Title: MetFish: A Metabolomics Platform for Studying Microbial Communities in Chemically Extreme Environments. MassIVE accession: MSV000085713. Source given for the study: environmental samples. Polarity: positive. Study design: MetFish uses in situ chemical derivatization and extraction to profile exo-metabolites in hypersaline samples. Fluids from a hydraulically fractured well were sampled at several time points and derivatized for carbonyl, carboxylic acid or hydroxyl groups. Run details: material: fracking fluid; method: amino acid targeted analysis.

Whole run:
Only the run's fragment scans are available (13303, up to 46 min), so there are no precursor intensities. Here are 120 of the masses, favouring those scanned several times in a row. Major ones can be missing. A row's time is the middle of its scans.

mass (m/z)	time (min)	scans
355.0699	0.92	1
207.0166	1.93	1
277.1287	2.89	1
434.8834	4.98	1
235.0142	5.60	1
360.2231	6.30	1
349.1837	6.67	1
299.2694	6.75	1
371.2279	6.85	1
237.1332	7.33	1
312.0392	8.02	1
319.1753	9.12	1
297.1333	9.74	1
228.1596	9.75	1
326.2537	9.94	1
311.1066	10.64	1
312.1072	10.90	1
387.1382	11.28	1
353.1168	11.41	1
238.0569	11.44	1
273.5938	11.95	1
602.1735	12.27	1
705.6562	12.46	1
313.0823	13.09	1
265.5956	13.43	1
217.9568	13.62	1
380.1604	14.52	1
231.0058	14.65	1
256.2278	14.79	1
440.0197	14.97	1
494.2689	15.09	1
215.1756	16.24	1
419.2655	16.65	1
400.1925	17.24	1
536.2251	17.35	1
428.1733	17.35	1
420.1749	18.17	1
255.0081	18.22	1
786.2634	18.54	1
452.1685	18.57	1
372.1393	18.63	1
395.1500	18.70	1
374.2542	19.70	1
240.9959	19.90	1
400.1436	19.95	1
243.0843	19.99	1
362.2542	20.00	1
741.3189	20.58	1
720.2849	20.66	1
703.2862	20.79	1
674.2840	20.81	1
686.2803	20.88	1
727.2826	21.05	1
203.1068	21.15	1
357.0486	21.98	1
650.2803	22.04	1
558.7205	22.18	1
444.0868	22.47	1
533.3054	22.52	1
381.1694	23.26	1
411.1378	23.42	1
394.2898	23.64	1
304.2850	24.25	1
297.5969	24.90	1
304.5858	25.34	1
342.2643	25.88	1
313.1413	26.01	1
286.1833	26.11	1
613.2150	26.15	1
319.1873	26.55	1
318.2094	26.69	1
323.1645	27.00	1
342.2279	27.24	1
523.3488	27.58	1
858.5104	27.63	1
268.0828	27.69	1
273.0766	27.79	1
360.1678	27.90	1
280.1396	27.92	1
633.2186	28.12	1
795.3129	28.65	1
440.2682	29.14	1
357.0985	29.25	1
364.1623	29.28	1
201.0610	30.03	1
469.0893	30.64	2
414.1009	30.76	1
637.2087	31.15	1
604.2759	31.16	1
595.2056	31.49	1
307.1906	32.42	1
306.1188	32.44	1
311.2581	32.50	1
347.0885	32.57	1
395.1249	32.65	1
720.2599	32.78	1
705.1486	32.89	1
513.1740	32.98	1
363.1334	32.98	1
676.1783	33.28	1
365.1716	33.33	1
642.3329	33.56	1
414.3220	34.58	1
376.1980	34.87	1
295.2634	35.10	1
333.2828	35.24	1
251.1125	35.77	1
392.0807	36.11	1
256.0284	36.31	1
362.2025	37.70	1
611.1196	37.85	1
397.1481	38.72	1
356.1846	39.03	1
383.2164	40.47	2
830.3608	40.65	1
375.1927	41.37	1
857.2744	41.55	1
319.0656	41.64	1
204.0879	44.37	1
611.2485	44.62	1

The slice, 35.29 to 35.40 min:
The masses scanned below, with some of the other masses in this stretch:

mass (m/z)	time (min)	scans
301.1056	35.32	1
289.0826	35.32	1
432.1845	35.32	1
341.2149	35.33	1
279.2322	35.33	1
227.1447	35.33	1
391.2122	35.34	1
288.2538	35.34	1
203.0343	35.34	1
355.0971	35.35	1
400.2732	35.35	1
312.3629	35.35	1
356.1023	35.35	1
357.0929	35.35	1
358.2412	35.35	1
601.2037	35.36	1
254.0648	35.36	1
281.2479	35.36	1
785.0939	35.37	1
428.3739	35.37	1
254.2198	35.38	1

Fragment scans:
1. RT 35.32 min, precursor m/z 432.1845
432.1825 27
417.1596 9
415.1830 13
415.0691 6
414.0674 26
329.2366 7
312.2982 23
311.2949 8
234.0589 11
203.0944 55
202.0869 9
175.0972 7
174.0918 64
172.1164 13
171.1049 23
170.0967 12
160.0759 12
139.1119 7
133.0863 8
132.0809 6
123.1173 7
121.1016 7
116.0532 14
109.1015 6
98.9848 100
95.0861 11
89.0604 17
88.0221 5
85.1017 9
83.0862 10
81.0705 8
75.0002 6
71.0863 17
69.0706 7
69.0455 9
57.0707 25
Fragments with one fitting formula: 95.0861 C7H11+, 89.0604 C4H9O2+, 83.0862 C6H11+, 71.0863 C5H11+, 57.0707 C4H9+. Possible markers: 89.0604 (polyethylene glycol unit).

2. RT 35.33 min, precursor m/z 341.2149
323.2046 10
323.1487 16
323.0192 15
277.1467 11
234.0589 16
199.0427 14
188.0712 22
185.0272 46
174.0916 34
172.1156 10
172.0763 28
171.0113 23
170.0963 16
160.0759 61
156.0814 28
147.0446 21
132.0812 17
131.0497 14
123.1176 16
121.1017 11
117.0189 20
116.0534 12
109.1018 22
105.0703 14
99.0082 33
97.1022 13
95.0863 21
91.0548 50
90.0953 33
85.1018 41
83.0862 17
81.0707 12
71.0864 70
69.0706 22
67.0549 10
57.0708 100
Peaks explained: 185.0272 C8H9O3S+, 99.0082 C4H3O3+, 91.0548 C7H7+, 85.1018 C6H13+, 71.0864 C5H11+, 57.0708 C4H9+. Tentative composition C19H33O3S+. Confidence 0.56.

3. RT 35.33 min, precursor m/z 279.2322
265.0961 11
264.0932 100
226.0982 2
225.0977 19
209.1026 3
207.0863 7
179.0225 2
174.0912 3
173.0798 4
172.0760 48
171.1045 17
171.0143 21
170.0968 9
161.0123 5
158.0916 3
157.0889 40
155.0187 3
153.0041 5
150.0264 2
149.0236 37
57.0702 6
Fragments with one fitting formula: 57.0702 C4H9+.

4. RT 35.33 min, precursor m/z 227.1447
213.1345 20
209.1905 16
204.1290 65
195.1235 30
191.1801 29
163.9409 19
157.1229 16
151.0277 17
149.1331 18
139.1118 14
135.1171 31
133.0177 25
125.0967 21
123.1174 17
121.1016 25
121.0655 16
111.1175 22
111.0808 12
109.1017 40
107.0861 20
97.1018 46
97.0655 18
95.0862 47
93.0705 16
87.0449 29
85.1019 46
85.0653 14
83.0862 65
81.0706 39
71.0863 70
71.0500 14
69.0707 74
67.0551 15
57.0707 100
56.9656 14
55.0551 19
Fragments with one fitting formula: 109.1017 C8H13+, 95.0862 C7H11+, 83.0862 C6H11+, 69.0707 C5H9+, 57.0707 C4H9+.

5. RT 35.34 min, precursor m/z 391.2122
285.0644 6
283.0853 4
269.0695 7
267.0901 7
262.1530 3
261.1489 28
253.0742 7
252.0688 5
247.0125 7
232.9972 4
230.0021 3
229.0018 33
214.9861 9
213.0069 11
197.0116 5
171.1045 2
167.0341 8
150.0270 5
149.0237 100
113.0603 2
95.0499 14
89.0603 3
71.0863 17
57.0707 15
Assigned product ions: 261.1489 C16H21O3+, 149.0237 C8H5O3+, 71.0863 C5H11+, 57.0707 C4H9+. C22H31O6+; most likely C22H30O6 as [M+H]+. No structure assigned. Confidence 0.77.

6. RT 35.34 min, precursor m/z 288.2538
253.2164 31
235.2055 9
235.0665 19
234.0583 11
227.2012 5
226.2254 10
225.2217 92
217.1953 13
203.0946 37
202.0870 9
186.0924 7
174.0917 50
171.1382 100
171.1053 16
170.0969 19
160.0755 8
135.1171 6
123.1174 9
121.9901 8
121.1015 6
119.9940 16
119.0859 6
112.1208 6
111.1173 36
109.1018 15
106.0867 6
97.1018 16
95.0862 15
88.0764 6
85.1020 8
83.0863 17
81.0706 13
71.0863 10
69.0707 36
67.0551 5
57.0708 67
Fragments: 225.2217 C15H29O+, 171.1382 C10H19O2+. Ion formula C16H34NO3+; adduct and structure open. Confidence 0.95.

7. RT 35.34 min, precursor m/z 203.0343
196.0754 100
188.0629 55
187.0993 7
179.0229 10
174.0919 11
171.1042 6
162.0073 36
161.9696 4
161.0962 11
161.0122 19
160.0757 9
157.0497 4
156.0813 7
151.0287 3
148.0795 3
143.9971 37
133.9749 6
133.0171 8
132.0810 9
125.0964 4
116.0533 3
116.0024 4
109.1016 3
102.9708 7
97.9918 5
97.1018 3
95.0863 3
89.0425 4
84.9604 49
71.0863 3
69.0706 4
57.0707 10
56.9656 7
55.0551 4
No confident match or formula.

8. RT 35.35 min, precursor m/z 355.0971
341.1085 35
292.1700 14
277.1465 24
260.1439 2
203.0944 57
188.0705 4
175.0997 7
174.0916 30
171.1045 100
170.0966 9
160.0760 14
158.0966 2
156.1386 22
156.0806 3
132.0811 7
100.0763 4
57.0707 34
Fragments with one fitting formula: 132.0811 C9H10N+, 57.0707 C4H9+.

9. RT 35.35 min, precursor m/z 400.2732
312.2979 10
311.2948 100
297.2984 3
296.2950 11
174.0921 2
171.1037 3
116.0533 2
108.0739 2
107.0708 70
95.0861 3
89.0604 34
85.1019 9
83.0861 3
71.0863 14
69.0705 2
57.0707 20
Fragments with one fitting formula: 107.0708 C4H11O3+, 89.0604 C4H9O2+, 85.1019 C6H13+, 71.0863 C5H11+, 57.0707 C4H9+. Possible markers: 89.0604 (polyethylene glycol unit).

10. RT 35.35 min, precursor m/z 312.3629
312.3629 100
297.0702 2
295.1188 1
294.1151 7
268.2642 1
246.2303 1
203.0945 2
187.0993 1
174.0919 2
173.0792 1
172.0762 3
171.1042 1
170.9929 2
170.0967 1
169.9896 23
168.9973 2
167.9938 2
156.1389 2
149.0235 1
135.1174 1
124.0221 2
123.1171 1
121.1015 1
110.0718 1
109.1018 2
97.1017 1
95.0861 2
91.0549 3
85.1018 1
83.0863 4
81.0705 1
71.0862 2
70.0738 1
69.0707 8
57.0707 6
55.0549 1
Ion formula C21H46N+; adduct and structure open. This scan alone may not settle the call.

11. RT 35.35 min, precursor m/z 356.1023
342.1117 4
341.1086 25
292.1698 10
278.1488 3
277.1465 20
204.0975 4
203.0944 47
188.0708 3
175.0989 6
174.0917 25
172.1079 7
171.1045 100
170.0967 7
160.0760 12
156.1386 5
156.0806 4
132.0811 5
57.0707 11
Fragments with one fitting formula: 132.0811 C9H10N+, 57.0707 C4H9+.

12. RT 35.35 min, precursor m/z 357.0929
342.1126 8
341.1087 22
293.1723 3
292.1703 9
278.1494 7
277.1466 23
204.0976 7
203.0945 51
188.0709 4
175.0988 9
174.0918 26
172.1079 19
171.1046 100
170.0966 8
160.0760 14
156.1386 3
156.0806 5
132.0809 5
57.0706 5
Candidate ion formulas, none certain: C14H17N2O9+, score 0.40. Fragments with one fitting formula: 132.0809 C9H10N+, 57.0706 C4H9+.

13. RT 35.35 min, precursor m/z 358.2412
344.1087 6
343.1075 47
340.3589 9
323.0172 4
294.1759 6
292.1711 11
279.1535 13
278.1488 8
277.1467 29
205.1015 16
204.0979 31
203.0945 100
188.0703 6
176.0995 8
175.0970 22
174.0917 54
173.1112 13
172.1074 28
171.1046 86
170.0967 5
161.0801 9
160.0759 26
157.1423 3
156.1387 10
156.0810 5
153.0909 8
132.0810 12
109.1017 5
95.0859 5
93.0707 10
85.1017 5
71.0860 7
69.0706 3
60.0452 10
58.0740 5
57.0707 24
Fragments with one fitting formula: 132.0810 C9H10N+, 93.0707 C7H9+, 71.0860 C5H11+, 60.0452 C2H6NO+, 57.0707 C4H9+.

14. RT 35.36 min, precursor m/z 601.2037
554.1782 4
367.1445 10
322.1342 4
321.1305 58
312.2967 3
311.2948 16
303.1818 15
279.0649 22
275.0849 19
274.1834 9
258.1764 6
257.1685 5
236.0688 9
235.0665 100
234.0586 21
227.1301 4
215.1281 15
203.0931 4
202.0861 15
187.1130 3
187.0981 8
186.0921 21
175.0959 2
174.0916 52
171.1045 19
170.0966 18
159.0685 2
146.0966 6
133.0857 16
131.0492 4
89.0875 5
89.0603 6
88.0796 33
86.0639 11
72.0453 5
Fragments with one fitting formula: 146.0966 C10H12N+, 89.0603 C4H9O2+.

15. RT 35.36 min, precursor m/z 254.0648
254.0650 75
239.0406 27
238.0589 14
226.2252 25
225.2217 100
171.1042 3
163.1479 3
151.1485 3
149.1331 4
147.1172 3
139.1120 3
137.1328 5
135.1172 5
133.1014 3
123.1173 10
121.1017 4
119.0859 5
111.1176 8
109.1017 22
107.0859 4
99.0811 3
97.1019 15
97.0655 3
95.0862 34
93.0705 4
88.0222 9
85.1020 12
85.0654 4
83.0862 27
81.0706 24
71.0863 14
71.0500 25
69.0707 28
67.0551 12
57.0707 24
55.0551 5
Fragments with one fitting formula: 95.0862 C7H11+, 81.0706 C6H9+, 71.0500 C4H7O+, 69.0707 C5H9+, 57.0707 C4H9+.

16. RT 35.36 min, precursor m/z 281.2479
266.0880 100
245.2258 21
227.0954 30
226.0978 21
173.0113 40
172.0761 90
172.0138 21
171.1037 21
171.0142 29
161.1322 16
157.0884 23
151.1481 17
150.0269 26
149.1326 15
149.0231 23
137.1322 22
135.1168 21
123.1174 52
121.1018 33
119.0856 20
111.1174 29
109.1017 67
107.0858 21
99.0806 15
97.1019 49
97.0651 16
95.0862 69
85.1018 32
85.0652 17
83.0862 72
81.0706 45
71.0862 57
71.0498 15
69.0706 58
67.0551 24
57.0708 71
Peaks explained: 109.1017 C8H13+, 95.0862 C7H11+, 83.0862 C6H11+, 71.0862 C5H11+, 69.0706 C5H9+, 57.0708 C4H9+. Ion formula C18H33O2+; adduct and structure open. Confidence 1.00.

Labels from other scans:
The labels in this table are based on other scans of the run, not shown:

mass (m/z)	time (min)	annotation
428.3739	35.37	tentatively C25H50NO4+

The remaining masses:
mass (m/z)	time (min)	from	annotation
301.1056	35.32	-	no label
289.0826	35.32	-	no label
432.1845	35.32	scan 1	no label
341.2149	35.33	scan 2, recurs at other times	tentatively C19H33O3S+ (perhaps background, or a peak's tail)
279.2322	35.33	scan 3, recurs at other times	no label (perhaps background, or a peak's tail)
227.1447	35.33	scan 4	no label
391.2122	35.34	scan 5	probably C22H30O6 [M+H]+
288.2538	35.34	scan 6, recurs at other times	C16H34NO3+ (perhaps background, or a peak's tail)
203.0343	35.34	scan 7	no label
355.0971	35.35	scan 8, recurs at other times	no label (perhaps background, or a peak's tail)
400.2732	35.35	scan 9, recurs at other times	no label (perhaps background, or a peak's tail)
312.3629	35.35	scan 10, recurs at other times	probably C21H46N+ (perhaps background, or a peak's tail)
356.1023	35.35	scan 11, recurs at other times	no label (perhaps background, or a peak's tail)
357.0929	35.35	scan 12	no label
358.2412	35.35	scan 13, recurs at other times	no label (perhaps background, or a peak's tail)
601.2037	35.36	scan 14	no label
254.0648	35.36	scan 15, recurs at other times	no label (perhaps background, or a peak's tail)
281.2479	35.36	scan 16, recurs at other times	C18H33O2+ (perhaps background, or a peak's tail)
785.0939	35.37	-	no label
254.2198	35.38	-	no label